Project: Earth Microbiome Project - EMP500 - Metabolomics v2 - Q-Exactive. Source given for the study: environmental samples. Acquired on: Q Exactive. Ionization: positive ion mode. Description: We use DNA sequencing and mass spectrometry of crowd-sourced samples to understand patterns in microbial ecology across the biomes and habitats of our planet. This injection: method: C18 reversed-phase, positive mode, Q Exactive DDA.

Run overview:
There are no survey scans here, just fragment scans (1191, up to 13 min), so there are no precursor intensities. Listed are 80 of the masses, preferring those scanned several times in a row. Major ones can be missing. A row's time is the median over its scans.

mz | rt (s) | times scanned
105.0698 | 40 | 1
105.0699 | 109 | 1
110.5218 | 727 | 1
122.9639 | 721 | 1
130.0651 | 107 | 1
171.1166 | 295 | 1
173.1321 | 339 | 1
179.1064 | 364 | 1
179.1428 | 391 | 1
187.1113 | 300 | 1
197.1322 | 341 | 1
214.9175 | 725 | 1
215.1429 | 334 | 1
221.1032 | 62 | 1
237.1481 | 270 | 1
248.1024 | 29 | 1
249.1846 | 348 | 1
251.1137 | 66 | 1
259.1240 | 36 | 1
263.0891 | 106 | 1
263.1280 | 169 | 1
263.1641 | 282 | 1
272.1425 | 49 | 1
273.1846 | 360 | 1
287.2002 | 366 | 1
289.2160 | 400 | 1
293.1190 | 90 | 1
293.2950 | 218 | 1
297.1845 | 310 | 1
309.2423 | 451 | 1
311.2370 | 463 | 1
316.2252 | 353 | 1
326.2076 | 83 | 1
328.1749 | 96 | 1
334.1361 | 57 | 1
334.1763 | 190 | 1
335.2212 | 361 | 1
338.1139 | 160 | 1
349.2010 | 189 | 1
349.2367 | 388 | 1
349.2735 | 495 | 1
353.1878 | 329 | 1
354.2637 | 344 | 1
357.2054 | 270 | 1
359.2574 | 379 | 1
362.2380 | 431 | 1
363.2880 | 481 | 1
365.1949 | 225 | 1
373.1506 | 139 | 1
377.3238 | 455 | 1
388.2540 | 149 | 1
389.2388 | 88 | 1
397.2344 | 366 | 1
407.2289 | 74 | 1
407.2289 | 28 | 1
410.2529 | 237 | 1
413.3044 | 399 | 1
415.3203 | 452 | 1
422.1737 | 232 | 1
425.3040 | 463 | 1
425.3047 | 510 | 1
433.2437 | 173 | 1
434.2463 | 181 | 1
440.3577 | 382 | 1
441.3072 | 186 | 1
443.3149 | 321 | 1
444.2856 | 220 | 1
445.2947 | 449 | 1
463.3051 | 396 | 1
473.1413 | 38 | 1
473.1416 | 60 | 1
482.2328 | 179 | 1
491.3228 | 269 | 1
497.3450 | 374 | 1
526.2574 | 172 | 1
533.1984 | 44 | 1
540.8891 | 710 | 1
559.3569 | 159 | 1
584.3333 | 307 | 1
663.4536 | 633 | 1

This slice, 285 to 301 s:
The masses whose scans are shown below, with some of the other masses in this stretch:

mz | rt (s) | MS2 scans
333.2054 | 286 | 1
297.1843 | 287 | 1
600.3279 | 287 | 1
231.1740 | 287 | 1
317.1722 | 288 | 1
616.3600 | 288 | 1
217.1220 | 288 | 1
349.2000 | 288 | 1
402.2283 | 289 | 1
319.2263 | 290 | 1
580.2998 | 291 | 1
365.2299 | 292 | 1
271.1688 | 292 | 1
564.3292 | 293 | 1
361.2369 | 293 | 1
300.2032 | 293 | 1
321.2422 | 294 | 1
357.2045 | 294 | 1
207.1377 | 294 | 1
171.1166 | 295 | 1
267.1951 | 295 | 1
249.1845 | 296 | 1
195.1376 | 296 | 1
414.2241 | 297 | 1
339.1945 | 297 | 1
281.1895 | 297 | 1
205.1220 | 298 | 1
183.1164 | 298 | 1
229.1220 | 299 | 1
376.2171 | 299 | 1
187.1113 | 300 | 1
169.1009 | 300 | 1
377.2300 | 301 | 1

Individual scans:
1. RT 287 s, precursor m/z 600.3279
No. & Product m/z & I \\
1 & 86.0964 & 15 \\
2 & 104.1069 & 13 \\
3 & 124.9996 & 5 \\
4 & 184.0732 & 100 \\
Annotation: Likely formula C30H50NO9P ([M+H]+, ion C30H51NO9P+). Likely class: Glycerophospholipids.
Peaks:
- m/z 184.0732 C5H15NO4P+
- m/z 124.9996 C2H6O4P+
- m/z 104.1069 C5H14NO+
- m/z 86.0964 C5H12N+

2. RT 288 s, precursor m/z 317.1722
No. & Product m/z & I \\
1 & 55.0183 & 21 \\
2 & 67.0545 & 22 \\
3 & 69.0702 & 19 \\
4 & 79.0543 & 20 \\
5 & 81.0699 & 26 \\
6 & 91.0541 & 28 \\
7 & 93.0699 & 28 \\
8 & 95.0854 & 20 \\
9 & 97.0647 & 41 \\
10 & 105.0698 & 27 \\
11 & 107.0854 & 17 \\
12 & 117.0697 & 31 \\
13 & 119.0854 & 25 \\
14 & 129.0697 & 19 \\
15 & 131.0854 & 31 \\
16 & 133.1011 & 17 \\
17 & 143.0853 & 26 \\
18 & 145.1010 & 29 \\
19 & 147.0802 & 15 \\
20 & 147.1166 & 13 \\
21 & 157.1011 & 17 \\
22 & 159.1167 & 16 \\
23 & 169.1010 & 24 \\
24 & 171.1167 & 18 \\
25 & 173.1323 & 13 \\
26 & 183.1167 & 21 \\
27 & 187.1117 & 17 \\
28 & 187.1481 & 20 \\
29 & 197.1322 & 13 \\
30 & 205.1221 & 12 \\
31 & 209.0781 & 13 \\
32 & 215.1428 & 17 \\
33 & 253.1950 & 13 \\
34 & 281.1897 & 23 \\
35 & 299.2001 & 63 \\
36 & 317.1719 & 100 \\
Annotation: Composition C17H26NaO4+; not identified further. Another ion of the same compound would help confirm this.
Peaks:
- m/z 317.1719 C17H26NaO4+ precursor
- m/z 215.1428 C15H19O+
- m/z 209.0781 C9H14NaO4+
- m/z 205.1221 C13H17O2+
- m/z 197.1322 C15H17+
- m/z 187.1481 C14H19+
- m/z 187.1117 C13H15O+
- m/z 183.1167 C14H15+
- m/z 173.1323 C13H17+
- m/z 171.1167 C13H15+
- m/z 169.1010 C13H13+
- m/z 159.1167 C12H15+
- m/z 157.1011 C12H13+
- m/z 147.1166 C11H15+
- m/z 147.0802 C10H11O+
- m/z 145.1010 C11H13+
- m/z 143.0853 C11H11+
- m/z 133.1011 C10H13+
- m/z 129.0697 C10H9+
- m/z 119.0854 C9H11+
- m/z 117.0697 C9H9+
- m/z 107.0854 C8H11+
- m/z 105.0698 C8H9+
- m/z 97.0647 C6H9O+
- m/z 95.0854 C7H11+
- m/z 93.0699 C7H9+
- m/z 91.0541 C7H7+
- m/z 81.0699 C6H9+
- m/z 79.0543 C6H7+
- m/z 69.0702 C5H9+
- m/z 67.0545 C5H7+
- m/z 55.0183 C3H3O+

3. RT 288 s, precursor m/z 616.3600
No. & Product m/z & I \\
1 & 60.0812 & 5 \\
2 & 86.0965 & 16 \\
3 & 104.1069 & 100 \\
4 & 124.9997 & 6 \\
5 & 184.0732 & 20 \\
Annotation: Candidate ion formulas, none certain: C31H55NO9P+, score 0.82; C36H51NNaO6+, score 0.11. If right, neutral C31H54NO9P, [M+H]+. Assuming C31H55NO9P+: assigned product ions: 184.0732 C5H15NO4P+, 124.9997 C2H6O4P+, 104.1069 C5H14NO+, 86.0965 C5H12N+, 60.0812 C3H10N+. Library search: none.

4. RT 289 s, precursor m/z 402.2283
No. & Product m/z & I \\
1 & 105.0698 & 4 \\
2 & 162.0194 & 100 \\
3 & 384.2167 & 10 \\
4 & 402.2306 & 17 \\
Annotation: Tentative composition C18H37NNaO5S+.
Peaks:
- m/z 402.2306 C18H37NNaO5S+ precursor
- m/z 384.2167 C18H35NNaO4S+ (H2O lost)
- m/z 105.0698 C8H9+

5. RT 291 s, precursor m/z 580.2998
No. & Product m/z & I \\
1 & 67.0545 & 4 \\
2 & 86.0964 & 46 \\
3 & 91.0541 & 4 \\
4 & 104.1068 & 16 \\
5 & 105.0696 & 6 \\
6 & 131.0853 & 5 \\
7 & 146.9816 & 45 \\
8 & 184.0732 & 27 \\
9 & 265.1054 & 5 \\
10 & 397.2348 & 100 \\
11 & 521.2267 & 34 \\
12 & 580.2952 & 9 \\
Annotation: A weak lead: LPC 20:5;O, C28H48NO8P, [M+Na]+.
Peaks:
- m/z 580.2952 C28H48NNaO8P+ precursor
- m/z 521.2267 C25H39NaO8P+ (C3H9N lost)
- m/z 265.1054 C12H18NaO5+
- m/z 146.9816 C2H5NaO4P+
- m/z 105.0696 C8H9+
- m/z 104.1068 C5H14NO+
- m/z 91.0541 C7H7+
- m/z 86.0964 C5H12N+
- m/z 67.0545 C5H7+

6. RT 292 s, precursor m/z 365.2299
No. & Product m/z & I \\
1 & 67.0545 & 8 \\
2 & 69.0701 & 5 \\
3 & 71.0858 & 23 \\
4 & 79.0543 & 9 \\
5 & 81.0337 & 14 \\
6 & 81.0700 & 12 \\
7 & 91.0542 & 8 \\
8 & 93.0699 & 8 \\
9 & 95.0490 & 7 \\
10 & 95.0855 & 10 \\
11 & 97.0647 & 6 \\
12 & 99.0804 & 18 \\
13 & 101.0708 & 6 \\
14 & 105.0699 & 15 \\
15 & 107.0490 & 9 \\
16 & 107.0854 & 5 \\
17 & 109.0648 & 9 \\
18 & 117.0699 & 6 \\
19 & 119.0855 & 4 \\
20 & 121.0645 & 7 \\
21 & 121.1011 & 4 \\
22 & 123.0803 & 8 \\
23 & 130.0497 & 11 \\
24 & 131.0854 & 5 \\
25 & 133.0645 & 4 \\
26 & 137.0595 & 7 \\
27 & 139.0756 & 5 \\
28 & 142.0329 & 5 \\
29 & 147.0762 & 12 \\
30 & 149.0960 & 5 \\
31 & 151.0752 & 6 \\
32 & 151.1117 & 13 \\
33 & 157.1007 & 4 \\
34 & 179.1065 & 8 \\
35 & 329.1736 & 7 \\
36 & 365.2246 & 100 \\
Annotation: Fragments with one fitting formula: 157.1007 C12H13+, 151.1117 C10H15O+, 149.0960 C10H13O+, 147.0762 C5H11N2O3+, 139.0756 C8H11O2+, 130.0497 C5H8NO3+, 123.0803 C8H11O+, 121.1011 C9H13+, 121.0645 C8H9O+, 119.0855 C9H11+, 117.0699 C9H9+, 109.0648 C7H9O+, 107.0854 C8H11+, 107.0490 C7H7O+, 105.0699 C8H9+, 101.0708 C4H9N2O+, 99.0804 C6H11O+, 97.0647 C6H9O+, 95.0855 C7H11+, 95.0490 C6H7O+, 93.0699 C7H9+, 91.0542 C7H7+, 81.0700 C6H9+, 81.0337 C5H5O+, 79.0543 C6H7+, 71.0858 C5H11+, 69.0701 C5H9+, 67.0545 C5H7+. Possible markers: 91.0542 (benzyl or tropylium). No confident formula. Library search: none.

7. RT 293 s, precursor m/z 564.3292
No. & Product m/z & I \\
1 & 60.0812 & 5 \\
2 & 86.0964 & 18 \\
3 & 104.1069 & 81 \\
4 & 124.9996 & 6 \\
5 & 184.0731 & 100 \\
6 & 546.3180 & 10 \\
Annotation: Likely formula C27H50NO9P ([M+H]+, ion C27H51NO9P+). Likely class: Glycerophospholipids.
Peaks:
- m/z 546.3180 C27H49NO8P+ (H2O lost)
- m/z 184.0731 C5H15NO4P+
- m/z 124.9996 C2H6O4P+
- m/z 104.1069 C5H14NO+
- m/z 86.0964 C5H12N+
- m/z 60.0812 C3H10N+

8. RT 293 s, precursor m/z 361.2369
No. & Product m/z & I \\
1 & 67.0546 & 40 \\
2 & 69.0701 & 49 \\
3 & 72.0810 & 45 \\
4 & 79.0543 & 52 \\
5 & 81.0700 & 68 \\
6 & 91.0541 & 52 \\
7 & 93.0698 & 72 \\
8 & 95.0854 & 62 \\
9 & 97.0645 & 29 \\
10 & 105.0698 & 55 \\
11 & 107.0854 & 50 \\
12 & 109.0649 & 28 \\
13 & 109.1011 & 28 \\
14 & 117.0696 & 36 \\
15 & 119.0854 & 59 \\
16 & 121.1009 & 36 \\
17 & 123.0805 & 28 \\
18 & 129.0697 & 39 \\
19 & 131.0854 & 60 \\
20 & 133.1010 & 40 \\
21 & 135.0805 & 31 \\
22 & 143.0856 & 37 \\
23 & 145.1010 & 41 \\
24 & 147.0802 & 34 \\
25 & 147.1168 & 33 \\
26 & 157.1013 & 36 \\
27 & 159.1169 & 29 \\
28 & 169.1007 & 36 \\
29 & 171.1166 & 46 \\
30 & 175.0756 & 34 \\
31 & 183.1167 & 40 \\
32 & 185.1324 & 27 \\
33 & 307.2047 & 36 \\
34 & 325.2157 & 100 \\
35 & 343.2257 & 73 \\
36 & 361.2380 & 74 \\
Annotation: Mass differences fit H2O to 343.2257, 2 H2O to 325.2157, 3 H2O to 307.2047. Fragments with one fitting formula: 171.1166 C13H15+, 169.1007 C13H13+, 159.1169 C12H15+, 157.1013 C12H13+, 147.1168 C11H15+, 145.1010 C11H13+, 143.0856 C11H11+, 135.0805 C9H11O+, 133.1010 C10H13+, 129.0697 C10H9+, 123.0805 C8H11O+, 121.1009 C9H13+, 119.0854 C9H11+, 117.0696 C9H9+, 109.1011 C8H13+, 109.0649 C7H9O+, 107.0854 C8H11+, 105.0698 C8H9+, 97.0645 C6H9O+, 95.0854 C7H11+, 93.0698 C7H9+, 91.0541 C7H7+, 81.0700 C6H9+, 79.0543 C6H7+, 72.0810 C4H10N+, 69.0701 C5H9+, 67.0546 C5H7+. Possible markers: 91.0541 (benzyl or tropylium). No confident formula. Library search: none.

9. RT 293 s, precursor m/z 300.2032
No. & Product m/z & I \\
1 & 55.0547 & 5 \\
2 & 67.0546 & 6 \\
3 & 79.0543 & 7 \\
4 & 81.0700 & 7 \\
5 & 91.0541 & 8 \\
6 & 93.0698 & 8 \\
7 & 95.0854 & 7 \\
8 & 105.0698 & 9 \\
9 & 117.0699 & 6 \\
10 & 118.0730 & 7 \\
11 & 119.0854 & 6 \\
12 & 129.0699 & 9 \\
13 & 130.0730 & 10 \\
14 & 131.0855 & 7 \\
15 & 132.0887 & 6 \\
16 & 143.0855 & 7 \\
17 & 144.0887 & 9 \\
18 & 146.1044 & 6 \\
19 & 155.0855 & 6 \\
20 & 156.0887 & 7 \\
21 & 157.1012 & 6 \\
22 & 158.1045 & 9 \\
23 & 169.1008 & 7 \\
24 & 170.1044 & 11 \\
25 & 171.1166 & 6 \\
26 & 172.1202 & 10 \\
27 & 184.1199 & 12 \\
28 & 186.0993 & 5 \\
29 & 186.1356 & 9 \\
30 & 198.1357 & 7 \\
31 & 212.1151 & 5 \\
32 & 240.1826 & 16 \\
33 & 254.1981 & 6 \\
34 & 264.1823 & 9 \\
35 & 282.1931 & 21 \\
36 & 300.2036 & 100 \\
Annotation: Composition C20H27O2+; not identified further. The selected precursor is its M+1 isotope peak.

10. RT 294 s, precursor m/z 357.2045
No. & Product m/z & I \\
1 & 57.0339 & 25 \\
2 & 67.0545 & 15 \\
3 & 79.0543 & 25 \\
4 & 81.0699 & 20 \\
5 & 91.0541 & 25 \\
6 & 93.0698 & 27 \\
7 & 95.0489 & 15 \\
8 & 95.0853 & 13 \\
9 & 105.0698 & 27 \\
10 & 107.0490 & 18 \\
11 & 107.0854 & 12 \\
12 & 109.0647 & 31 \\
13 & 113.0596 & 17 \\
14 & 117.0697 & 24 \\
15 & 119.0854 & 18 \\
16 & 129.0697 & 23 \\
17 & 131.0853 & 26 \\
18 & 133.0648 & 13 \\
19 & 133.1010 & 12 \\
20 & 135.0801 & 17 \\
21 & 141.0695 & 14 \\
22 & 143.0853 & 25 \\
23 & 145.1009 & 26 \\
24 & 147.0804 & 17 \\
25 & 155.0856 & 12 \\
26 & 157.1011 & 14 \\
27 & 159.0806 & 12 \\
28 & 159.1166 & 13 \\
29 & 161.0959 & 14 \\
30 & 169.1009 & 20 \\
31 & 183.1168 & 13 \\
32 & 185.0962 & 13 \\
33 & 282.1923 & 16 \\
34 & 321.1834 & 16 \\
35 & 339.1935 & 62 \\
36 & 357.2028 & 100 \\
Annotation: Mass differences fit H2O to 339.1935, 2 H2O to 321.1834. Fragments with one fitting formula: 169.1009 C13H13+, 159.1166 C12H15+, 157.1011 C12H13+, 155.0856 C12H11+, 145.1009 C11H13+, 143.0853 C11H11+, 141.0695 C11H9+, 135.0801 C9H11O+, 133.1010 C10H13+, 129.0697 C10H9+, 119.0854 C9H11+, 117.0697 C9H9+, 113.0596 C6H9O2+, 109.0647 C7H9O+, 107.0854 C8H11+, 107.0490 C7H7O+, 105.0698 C8H9+, 95.0853 C7H11+, 95.0489 C6H7O+, 93.0698 C7H9+, 91.0541 C7H7+, 81.0699 C6H9+, 79.0543 C6H7+, 67.0545 C5H7+, 57.0339 C3H5O+. Possible markers: 91.0541 (benzyl or tropylium). No confident formula. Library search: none.

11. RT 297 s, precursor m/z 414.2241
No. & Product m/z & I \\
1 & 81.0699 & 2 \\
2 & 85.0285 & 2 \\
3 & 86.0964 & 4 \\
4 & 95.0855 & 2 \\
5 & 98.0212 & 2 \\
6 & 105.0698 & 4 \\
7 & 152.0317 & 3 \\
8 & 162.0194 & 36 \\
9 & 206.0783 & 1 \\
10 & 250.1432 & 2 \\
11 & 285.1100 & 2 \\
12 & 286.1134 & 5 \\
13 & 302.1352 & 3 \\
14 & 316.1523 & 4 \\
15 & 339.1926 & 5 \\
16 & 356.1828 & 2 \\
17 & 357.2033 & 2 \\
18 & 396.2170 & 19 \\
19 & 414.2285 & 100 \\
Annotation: Mass differences fit C2H5NO2 to 339.1926. Fragments with one fitting formula: 105.0698 C8H9+, 95.0855 C7H11+, 86.0964 C5H12N+, 85.0285 C4H5O2+. No confident formula. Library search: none.

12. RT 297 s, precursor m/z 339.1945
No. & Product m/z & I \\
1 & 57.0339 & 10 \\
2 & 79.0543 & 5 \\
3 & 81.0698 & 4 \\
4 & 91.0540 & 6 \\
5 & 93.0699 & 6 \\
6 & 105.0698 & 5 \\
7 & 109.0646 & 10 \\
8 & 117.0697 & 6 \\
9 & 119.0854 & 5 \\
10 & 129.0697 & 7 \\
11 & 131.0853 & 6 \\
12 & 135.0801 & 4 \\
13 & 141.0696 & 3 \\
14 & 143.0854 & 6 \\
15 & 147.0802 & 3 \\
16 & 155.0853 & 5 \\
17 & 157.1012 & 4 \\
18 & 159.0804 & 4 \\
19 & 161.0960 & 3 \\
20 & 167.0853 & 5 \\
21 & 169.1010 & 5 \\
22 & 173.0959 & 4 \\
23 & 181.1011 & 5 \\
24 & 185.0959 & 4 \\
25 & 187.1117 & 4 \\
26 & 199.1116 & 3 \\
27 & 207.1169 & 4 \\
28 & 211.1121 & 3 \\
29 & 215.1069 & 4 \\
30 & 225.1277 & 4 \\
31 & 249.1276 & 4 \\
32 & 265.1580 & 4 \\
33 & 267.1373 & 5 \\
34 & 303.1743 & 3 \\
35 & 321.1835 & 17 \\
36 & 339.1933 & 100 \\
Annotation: Composition C22H27O3+; not identified further.
Peaks:
- m/z 339.1933 C22H27O3+ precursor
- m/z 321.1835 C22H25O2+ (H2O lost)
- m/z 303.1743 C22H23O+ (2 H2O lost)
- m/z 267.1373 C18H19O2+ (C4H8O lost)
- m/z 265.1580 C19H21O+ (C3H6O2 lost)
- m/z 249.1276 C18H17O+ (C4H10O2 lost)
- m/z 225.1277 C16H17O+
- m/z 215.1069 C14H15O2+
- m/z 211.1121 C15H15O+
- m/z 207.1169 C16H15+
- m/z 199.1116 C14H15O+
- m/z 187.1117 C13H15O+
- m/z 185.0959 C13H13O+
- m/z 181.1011 C14H13+
- m/z 173.0959 C12H13O+
- m/z 169.1010 C13H13+
- m/z 167.0853 C13H11+
- m/z 161.0960 C11H13O+
- m/z 159.0804 C11H11O+
- m/z 157.1012 C12H13+
- m/z 155.0853 C12H11+
- m/z 147.0802 C10H11O+
- m/z 143.0854 C11H11+
- m/z 141.0696 C11H9+
- m/z 135.0801 C9H11O+
- m/z 129.0697 C10H9+
- m/z 119.0854 C9H11+
- m/z 117.0697 C9H9+
- m/z 109.0646 C7H9O+
- m/z 105.0698 C8H9+
- m/z 93.0699 C7H9+
- m/z 91.0540 C7H7+
- m/z 81.0698 C6H9+
- m/z 79.0543 C6H7+
- m/z 57.0339 C3H5O+

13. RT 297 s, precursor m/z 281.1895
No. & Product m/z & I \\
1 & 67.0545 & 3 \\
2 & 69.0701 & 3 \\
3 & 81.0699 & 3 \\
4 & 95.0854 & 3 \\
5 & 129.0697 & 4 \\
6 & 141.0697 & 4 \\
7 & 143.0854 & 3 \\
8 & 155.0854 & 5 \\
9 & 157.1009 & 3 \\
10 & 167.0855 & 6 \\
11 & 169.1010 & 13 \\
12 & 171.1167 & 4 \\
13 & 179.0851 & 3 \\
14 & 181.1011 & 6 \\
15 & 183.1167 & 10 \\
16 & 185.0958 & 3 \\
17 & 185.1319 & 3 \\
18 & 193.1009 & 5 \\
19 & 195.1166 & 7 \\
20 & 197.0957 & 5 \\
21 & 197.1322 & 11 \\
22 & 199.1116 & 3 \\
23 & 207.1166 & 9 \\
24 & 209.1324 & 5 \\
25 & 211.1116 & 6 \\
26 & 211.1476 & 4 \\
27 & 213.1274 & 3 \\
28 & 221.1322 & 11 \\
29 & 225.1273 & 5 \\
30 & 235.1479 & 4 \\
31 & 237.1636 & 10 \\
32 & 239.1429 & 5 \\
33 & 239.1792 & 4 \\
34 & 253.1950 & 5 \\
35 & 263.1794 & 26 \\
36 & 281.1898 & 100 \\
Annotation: Composition C20H25O+; not identified further.
Peaks:
- m/z 281.1898 C20H25O+ precursor
- m/z 263.1794 C20H23+ (H2O lost)
- m/z 253.1950 C19H25+ (CO lost)
- m/z 239.1792 C18H23+ (C2H2O lost)
- m/z 239.1429 C17H19O+ (C3H6 lost)
- m/z 237.1636 C18H21+ (C2H4O lost)
- m/z 235.1479 C18H19+ (C2H6O lost)
- m/z 225.1273 C16H17O+ (C4H8 lost)
- m/z 221.1322 C17H17+ (C3H8O lost)
- m/z 213.1274 C15H17O+ (C5H8 lost)
- m/z 211.1476 C16H19+ (C4H6O lost)
- m/z 211.1116 C15H15O+ (C5H10 lost)
- m/z 209.1324 C16H17+ (C4H8O lost)
- m/z 207.1166 C16H15+ (C4H10O lost)
- m/z 199.1116 C14H15O+ (C6H10 lost)
- m/z 197.1322 C15H17+ (C5H8O lost)
- m/z 197.0957 C14H13O+ (C6H12 lost)
- m/z 195.1166 C15H15+ (C5H10O lost)
- m/z 193.1009 C15H13+ (C5H12O lost)
- m/z 185.1319 C14H17+ (C6H8O lost)
- m/z 185.0958 C13H13O+ (C7H12 lost)
- m/z 183.1167 C14H15+ (C6H10O lost)
- m/z 181.1011 C14H13+
- m/z 179.0851 C14H11+
- m/z 171.1167 C13H15+
- m/z 169.1010 C13H13+
- m/z 167.0855 C13H11+
- m/z 157.1009 C12H13+
- m/z 155.0854 C12H11+
- m/z 143.0854 C11H11+
- m/z 141.0697 C11H9+
- m/z 129.0697 C10H9+
- m/z 95.0854 C7H11+
- m/z 81.0699 C6H9+
- m/z 69.0701 C5H9+
- m/z 67.0545 C5H7+

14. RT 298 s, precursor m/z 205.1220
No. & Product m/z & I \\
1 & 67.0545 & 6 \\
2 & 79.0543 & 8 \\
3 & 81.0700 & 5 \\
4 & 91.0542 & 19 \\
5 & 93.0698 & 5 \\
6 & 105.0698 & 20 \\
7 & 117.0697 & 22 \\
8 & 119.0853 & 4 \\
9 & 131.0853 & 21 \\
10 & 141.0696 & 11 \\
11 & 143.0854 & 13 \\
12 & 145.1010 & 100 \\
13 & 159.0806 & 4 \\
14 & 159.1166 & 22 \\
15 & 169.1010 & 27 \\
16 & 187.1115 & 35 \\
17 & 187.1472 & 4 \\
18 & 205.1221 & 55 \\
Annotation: Composition C13H17O2+; not identified further.
Peaks:
- m/z 205.1221 C13H17O2+ precursor
- m/z 187.1115 C13H15O+ (H2O lost)
- m/z 169.1010 C13H13+ (2 H2O lost)
- m/z 159.1166 C12H15+ (CH2O2 lost)
- m/z 159.0806 C11H11O+ (C2H6O lost)
- m/z 145.1010 C11H13+ (C2H4O2 lost)
- m/z 143.0854 C11H11+ (C2H6O2 lost)
- m/z 141.0696 C11H9+
- m/z 119.0853 C9H11+ (C4H6O2 lost)
- m/z 117.0697 C9H9+ (C4H8O2 lost)
- m/z 105.0698 C8H9+
- m/z 93.0698 C7H9+
- m/z 91.0542 C7H7+
- m/z 81.0700 C6H9+
- m/z 79.0543 C6H7+
- m/z 67.0545 C5H7+

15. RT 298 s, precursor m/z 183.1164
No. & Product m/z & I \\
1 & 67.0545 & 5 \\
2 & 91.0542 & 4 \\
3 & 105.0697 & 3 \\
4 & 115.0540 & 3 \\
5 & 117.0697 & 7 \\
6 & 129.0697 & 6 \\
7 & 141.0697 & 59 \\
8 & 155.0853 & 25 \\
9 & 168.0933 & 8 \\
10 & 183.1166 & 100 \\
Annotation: Composition C14H15+; not identified further.
Peaks:
- m/z 183.1166 C14H15+ precursor
- m/z 168.0933 C13H12+•
- m/z 155.0853 C12H11+ (C2H4 lost)
- m/z 141.0697 C11H9+ (C3H6 lost)
- m/z 129.0697 C10H9+ (C4H6 lost)
- m/z 117.0697 C9H9+ (C5H6 lost)
- m/z 115.0540 C9H7+ (C5H8 lost)
- m/z 105.0697 C8H9+ (C6H6 lost)
- m/z 91.0542 C7H7+ (C7H8 lost)
- m/z 67.0545 C5H7+

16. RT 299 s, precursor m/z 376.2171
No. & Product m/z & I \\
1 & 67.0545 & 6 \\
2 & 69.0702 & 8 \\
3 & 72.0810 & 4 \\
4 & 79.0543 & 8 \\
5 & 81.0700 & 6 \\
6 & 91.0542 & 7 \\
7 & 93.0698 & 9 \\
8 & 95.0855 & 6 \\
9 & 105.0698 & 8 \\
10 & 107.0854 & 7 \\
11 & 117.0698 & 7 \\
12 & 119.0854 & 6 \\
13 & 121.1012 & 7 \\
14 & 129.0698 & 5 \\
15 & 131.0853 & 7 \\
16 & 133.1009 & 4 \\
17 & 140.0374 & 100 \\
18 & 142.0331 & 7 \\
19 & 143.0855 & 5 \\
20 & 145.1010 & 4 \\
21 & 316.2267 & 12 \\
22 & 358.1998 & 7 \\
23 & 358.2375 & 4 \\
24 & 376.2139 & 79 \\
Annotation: Fragments with one fitting formula: 129.0698 C10H9+, 121.1012 C9H13+, 119.0854 C9H11+, 117.0698 C9H9+, 107.0854 C8H11+, 105.0698 C8H9+, 95.0855 C7H11+, 93.0698 C7H9+, 91.0542 C7H7+, 81.0700 C6H9+, 79.0543 C6H7+, 69.0702 C5H9+, 67.0545 C5H7+. No confident formula. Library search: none.

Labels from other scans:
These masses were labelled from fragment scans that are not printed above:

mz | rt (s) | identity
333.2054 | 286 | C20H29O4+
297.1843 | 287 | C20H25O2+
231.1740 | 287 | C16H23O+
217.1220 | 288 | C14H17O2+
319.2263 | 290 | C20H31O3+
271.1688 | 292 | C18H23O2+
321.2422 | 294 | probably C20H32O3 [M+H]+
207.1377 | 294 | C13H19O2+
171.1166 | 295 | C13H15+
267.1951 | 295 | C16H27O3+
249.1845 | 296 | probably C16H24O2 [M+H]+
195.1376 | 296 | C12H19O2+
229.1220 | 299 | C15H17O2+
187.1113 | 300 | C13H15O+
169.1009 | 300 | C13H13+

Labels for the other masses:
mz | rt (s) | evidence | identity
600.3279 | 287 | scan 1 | probably C30H50NO9P [M+H]+
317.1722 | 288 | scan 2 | probably C17H26NaO4+
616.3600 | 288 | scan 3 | no label
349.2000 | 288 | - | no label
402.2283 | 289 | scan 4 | tentatively C18H37NNaO5S+
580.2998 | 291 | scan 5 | tentatively LPC 20:5;O, C28H48NO8P [M+Na]+
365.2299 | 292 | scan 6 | no label
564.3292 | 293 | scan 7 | probably C27H50NO9P [M+H]+
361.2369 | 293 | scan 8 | no label
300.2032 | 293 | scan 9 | perhaps an isotope peak of C20H27O2+
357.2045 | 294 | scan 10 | no label
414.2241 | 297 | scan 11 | no label
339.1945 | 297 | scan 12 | C22H27O3+
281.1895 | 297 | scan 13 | C20H25O+
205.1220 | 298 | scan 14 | C13H17O2+
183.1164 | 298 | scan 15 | C14H15+
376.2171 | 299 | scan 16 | no label
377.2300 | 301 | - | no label